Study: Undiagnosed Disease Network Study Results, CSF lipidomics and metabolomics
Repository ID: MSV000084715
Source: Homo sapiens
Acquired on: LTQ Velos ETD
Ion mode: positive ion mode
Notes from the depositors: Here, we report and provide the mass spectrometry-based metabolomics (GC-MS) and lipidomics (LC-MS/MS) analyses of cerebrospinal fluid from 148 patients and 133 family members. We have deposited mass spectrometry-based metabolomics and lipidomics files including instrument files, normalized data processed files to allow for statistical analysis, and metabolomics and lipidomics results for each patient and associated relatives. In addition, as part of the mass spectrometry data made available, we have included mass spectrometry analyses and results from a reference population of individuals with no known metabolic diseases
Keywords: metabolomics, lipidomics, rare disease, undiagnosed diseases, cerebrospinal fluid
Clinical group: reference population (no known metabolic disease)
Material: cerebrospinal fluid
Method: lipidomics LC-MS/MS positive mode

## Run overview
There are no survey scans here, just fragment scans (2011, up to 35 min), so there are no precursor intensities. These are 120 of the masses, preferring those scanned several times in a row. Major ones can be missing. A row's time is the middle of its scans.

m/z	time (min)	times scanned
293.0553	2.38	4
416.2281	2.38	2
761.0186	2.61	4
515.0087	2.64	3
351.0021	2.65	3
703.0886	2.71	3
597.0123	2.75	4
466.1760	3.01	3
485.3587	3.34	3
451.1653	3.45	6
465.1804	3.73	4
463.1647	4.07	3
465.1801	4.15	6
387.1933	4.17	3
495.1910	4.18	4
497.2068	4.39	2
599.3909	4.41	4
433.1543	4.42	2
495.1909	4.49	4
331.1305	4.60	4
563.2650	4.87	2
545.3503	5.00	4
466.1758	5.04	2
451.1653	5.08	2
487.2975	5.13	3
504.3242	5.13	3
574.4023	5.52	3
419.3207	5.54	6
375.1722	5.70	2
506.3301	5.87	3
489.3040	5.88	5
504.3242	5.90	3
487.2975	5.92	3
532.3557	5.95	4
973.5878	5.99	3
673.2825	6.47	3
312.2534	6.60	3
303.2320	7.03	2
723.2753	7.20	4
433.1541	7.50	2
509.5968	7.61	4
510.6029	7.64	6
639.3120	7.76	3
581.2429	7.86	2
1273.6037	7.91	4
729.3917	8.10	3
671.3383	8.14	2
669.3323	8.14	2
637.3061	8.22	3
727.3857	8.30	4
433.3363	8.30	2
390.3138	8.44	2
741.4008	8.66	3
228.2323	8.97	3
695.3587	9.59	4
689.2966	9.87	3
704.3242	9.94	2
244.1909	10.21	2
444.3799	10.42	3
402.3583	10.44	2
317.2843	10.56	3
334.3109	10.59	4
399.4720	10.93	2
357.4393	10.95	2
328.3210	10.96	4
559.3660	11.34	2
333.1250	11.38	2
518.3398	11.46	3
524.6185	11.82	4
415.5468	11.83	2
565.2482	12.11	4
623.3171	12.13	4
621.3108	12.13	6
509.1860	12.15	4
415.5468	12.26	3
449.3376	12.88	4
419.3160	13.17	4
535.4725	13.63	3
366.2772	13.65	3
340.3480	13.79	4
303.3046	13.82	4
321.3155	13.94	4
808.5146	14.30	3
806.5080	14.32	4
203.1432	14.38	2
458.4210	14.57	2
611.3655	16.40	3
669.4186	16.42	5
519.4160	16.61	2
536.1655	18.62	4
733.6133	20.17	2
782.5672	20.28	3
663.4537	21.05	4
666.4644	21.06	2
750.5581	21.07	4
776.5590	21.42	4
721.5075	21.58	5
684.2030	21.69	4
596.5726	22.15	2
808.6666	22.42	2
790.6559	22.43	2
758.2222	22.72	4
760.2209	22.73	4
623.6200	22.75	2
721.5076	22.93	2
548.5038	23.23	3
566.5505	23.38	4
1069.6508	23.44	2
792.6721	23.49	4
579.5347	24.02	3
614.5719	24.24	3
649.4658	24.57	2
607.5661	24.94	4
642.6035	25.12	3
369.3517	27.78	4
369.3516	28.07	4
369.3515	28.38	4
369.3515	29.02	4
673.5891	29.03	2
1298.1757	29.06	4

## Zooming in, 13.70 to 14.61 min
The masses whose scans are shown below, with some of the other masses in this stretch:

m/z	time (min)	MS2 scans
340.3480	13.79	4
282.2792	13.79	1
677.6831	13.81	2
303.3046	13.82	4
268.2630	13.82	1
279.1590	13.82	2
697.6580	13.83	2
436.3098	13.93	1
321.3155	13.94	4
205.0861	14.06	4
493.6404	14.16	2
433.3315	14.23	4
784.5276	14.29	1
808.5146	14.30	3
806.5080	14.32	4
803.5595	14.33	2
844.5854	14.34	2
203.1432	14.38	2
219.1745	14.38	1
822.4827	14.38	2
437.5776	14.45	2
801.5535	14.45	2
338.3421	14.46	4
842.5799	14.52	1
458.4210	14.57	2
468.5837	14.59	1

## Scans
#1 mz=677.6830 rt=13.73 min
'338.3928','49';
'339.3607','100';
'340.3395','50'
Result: Best ion formula, uncertain: C44H87N2O2+. What was isolated is the M+2 isotope of that ion.

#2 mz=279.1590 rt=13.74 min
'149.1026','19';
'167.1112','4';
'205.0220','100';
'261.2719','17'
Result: The ion is C16H23O4+. A better scan would help confirm this. Much of the strong signal is not assigned to this ion.

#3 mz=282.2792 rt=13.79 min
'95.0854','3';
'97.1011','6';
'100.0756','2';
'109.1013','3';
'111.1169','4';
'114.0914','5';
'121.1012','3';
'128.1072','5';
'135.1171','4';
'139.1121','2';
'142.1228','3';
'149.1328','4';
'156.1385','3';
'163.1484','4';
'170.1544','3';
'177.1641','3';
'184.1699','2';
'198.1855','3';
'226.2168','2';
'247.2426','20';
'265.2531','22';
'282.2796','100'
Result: A weak lead: FA 18:1 amide, C18H35NO, [M+H]+.
Peak formulas, by exact mass: 282.2796 C18H36NO+ (precursor); 265.2531 C18H33O+ (loss of NH3); 247.2426 C18H31+ (loss of H2O + NH3); 226.2168 C14H28NO+ (loss of C4H8); 198.1855 C12H24NO+ (loss of C6H12); 184.1699 C11H22NO+ (loss of C7H14); 170.1544 C10H20NO+; 156.1385 C9H18NO+; 149.1328 C11H17+; 142.1228 C8H16NO+; 139.1121 C9H15O+; 135.1171 C10H15+; 128.1072 C7H14NO+; 121.1012 C9H13+; 114.0914 C6H12NO+; 111.1169 C8H15+; 109.1013 C8H13+; 100.0756 C5H10NO+; 97.1011 C7H13+; 95.0854 C7H11+

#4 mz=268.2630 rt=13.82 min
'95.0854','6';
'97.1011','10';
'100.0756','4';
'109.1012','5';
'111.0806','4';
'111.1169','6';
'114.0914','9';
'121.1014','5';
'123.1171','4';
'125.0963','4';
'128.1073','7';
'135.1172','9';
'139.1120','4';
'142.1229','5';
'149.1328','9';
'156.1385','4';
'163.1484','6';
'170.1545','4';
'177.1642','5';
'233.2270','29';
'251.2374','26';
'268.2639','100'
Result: A weak lead: FA 17:1 amide, C17H33NO, [M+H]+.
Peak formulas, by exact mass: 268.2639 C17H34NO+ (precursor); 251.2374 C17H31O+ (loss of NH3); 233.2270 C17H29+ (loss of H2O + NH3); 170.1545 C10H20NO+ (loss of C7H14); 156.1385 C9H18NO+; 142.1229 C8H16NO+; 139.1120 C9H15O+; 135.1172 C10H15+; 128.1073 C7H14NO+; 125.0963 C8H13O+; 123.1171 C9H15+; 121.1014 C9H13+; 114.0914 C6H12NO+; 111.1169 C8H15+; 111.0806 C7H11O+; 109.1012 C8H13+; 100.0756 C5H10NO+; 97.1011 C7H13+; 95.0854 C7H11+

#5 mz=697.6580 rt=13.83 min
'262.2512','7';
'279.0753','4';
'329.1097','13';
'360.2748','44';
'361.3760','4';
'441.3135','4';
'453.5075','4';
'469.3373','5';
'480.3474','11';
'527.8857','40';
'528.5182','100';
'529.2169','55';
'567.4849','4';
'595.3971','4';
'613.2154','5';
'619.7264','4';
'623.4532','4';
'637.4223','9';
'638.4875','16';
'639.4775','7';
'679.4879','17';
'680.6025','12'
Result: The ion is C44H86N2NaO2+. This ion alone may not settle the call.

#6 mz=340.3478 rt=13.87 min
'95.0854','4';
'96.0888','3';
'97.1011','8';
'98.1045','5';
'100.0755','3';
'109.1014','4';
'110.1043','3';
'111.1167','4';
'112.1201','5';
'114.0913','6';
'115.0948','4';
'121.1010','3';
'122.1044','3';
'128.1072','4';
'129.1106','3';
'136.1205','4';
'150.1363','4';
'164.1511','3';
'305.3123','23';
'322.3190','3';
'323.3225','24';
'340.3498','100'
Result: Losses from the precursor: NH3 to 323.3225. Small ions: 128.1072 C7H14NO+, 121.1010 C9H13+, 114.0913 C6H12NO+, 111.1167 C8H15+, 109.1014 C8H13+, 97.1011 C7H13+, 95.0854 C7H11+.

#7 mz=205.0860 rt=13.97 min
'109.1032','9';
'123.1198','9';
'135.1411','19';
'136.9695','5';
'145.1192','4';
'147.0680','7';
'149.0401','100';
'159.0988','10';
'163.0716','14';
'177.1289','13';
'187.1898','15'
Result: Best ion formula, uncertain: C12H13O3+. A better scan would help confirm this. Much of the strong signal is not assigned to this ion.

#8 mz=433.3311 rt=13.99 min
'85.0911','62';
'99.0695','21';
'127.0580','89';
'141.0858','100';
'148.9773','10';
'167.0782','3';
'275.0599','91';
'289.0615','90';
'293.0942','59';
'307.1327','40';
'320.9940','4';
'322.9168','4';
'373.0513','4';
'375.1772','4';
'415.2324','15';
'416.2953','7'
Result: Best ion formula, uncertain: C27H45O4+. A better scan would help confirm this. Much of the strong signal is not assigned to this ion.

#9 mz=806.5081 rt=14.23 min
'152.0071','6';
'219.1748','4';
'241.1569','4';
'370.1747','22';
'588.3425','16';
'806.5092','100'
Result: [M+Na]+ of C48H69N3O6; a weak lead is CC(C)Cc1cc(Cn2c(=O)n(Cc3cc(CC(C)C)c(O)c(C(C)(C)C)c3)c(=O)n(Cc3cc(CC(C)C)c(O)c(C(C)(C)C)c3)c2=O)cc(C(C)(C)C)c1O or something close to it. Class: Benzene and substituted derivatives.
Peak formulas, by exact mass: 806.5092 C48H69N3NaO6+ (precursor); 370.1747 C18H25N3NaO4+; 241.1569 C15H22NaO+; 219.1748 C15H23O+; 152.0071 C3H3N3NaO3+

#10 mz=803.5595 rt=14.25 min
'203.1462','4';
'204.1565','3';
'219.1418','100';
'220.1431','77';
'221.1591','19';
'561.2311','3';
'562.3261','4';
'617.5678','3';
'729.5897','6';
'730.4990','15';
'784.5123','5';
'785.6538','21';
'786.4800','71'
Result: Best ion formula, uncertain: C48H73N4O6+. What was isolated is the M+2 isotope of that ion.

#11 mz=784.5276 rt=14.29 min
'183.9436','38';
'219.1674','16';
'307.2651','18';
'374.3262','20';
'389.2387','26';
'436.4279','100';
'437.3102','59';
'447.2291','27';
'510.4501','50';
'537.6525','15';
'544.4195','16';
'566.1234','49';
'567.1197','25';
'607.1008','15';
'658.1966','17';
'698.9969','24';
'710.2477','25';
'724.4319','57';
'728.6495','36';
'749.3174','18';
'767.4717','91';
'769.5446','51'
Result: Comes out with scan 9, and the two masses fit one molecule, C48H69N3O6, as [M+Na]+ there and [M+H]+ here. The ion is then C48H70N3O6+.

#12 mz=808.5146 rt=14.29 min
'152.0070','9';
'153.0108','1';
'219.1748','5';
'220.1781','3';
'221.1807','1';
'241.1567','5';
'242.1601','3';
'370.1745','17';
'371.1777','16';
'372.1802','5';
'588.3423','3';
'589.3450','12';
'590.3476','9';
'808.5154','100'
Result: Best ion formula, uncertain: C48H69N3NaO6+. What was isolated is the M+2 isotope of that ion.

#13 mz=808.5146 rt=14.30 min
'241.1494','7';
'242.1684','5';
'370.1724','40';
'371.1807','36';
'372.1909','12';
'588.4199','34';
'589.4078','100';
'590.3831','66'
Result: Best ion formula, uncertain: C48H69N3NaO6+. What was isolated is the M+2 isotope of that ion.

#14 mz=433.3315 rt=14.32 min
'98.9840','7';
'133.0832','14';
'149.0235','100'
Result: Best ion formula, uncertain: C27H45O4+.
Peak formulas, by exact mass: 149.0235 C8H5O3+
Candidates for C27H44O4 [M+H]+, with the chance of each: 2-O-decyl 1-O-nonyl benzene-1,2-dicarboxylate, CCCCCCCCCCOC(=O)c1ccccc1C(=O)OCCCCCCCCC 0.16; none of these 0.84

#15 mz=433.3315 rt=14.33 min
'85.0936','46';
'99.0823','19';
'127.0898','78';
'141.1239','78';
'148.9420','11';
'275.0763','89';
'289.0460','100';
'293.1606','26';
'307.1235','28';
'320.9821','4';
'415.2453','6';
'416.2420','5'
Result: Best ion formula, uncertain: C27H45O4+. A better scan would help confirm this. Much of the strong signal is not assigned to this ion.

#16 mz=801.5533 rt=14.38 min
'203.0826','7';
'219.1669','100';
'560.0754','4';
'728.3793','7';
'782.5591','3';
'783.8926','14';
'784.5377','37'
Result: Best ion formula, uncertain: C48H73N4O6+. A better scan would help confirm this. Much of the strong signal is not assigned to this ion.

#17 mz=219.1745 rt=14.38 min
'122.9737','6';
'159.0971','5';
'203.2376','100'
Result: Best ion formula, uncertain: C15H23O+.

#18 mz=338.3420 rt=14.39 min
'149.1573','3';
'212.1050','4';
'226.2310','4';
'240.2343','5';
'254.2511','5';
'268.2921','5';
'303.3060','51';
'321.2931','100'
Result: The ion is C22H44NO+. A better scan would help confirm this. Much of the strong signal is not assigned to this ion.

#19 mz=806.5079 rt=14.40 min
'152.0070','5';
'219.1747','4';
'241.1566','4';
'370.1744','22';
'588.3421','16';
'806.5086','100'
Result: [M+Na]+ of C48H69N3O6; a weak lead is CC(C)Cc1cc(Cn2c(=O)n(Cc3cc(CC(C)C)c(O)c(C(C)(C)C)c3)c(=O)n(Cc3cc(CC(C)C)c(O)c(C(C)(C)C)c3)c2=O)cc(C(C)(C)C)c1O or something close to it. Class: Benzene and substituted derivatives.
Peak formulas, by exact mass: 806.5086 C48H69N3NaO6+ (precursor); 370.1744 C18H25N3NaO4+; 241.1566 C15H22NaO+; 219.1747 C15H23O+; 152.0070 C3H3N3NaO3+

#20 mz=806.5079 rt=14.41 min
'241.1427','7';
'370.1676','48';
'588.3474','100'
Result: Likely formula C48H69N3O6 ([M+Na]+, ion C48H69N3NaO6+). Class: Benzene and substituted derivatives. A better scan would help confirm this.
Peak formulas, by exact mass: 588.3474 C38H47NNaO3+; 370.1676 C24H22N2O2+•

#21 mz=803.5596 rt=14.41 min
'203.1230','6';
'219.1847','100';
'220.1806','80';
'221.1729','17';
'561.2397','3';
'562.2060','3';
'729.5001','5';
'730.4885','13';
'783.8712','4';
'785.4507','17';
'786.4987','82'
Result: Best ion formula, uncertain: C48H73N4O6+. What was isolated is the M+2 isotope of that ion.

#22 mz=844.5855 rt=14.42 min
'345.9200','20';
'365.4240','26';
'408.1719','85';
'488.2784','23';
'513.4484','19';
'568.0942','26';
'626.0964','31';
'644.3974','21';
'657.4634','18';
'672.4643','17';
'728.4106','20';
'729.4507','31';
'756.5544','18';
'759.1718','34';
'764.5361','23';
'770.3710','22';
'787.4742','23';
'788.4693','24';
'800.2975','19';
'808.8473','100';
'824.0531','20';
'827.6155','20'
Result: Best ion formula, uncertain: C49H83NO8P+. A better scan would help confirm this.

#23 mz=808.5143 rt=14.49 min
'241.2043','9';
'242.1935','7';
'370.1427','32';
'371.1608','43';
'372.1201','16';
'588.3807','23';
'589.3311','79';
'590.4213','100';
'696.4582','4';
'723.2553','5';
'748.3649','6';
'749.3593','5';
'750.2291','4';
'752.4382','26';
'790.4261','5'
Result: Best ion formula, uncertain: C48H69N3NaO6+. What was isolated is the M+2 isotope of that ion.

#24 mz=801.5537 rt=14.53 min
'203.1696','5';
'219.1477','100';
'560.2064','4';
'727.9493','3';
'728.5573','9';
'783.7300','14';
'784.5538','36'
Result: Best ion formula, uncertain: C48H73N4O6+. This ion alone may not settle the call.
Peak formulas, by exact mass: 784.5538 C48H72N4O5+•

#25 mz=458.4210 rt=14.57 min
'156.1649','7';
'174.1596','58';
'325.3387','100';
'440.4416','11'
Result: Best ion formula, uncertain: C27H56NO4+. A better scan would help confirm this.

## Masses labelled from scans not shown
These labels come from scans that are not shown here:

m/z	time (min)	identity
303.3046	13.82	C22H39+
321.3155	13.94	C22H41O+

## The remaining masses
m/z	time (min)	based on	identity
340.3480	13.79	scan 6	unknown
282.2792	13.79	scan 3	tentatively FA 18:1 amide, C18H35NO [M+H]+, usually a lab contaminant
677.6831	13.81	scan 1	perhaps an isotope peak of C44H87N2O2+
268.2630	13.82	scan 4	tentatively FA 17:1 amide, C17H33NO [M+H]+, usually a lab contaminant
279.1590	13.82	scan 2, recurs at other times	probably C16H23O4+ (the spectrum may be mixed) (perhaps background, or a peak's tail)
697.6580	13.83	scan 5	probably C44H86N2NaO2+
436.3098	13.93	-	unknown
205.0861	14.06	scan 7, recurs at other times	tentatively C12H13O3+ (the spectrum may be mixed) (perhaps background, or a peak's tail)
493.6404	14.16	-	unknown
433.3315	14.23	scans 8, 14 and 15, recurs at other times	tentatively C27H45O4+ (the spectrum may be mixed) (perhaps background, or a peak's tail)
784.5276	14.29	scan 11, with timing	probably [M+H]+ of the molecule that gives 806.5080 (C48H69N3O6), usually a lab contaminant
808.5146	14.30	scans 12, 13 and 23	perhaps an isotope peak of C48H69N3NaO6+
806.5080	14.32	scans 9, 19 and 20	tentatively CC(C)Cc1cc(Cn2c(=O)n(Cc3cc(CC(C)C)c(O)c(C(C)(C)C)c3)c(=O)n(Cc3cc(CC(C)C)c(O)c(C(C)(C)C)c3)c2=O)cc(C(C)(C)C)c1O or an isomer, C48H69N3O6 [M+Na]+, usually a lab contaminant
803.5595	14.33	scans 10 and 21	perhaps an isotope peak of C48H73N4O6+
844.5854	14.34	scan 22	tentatively C49H83NO8P+
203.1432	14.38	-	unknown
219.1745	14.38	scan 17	tentatively C15H23O+
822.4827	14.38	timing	probably [M+K]+ of the molecule that gives 806.5080 (C48H69N3O6), usually a lab contaminant
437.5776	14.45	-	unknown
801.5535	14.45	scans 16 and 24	tentatively C48H73N4O6+ (the spectrum may be mixed)
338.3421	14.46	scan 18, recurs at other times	probably C22H44NO+ (the spectrum may be mixed) (perhaps background, or a peak's tail)
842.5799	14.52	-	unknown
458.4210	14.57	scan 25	tentatively C27H56NO4+
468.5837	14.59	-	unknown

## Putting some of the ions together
- At 14.32 min, 3 masses probably come from one molecule, tentatively CC(C)Cc1cc(Cn2c(=O)n(Cc3cc(CC(C)C)c(O)c(C(C)(C)C)c3)c(=O)n(Cc3cc(CC(C)C)c(O)c(C(C)(C)C)c3)c2=O)cc(C(C)(C)C)c1O or an isomer (C48H69N3O6), usually a lab contaminant: 806.5080 [M+Na]+, 784.5276 [M+H]+ and 822.4827 [M+K]+.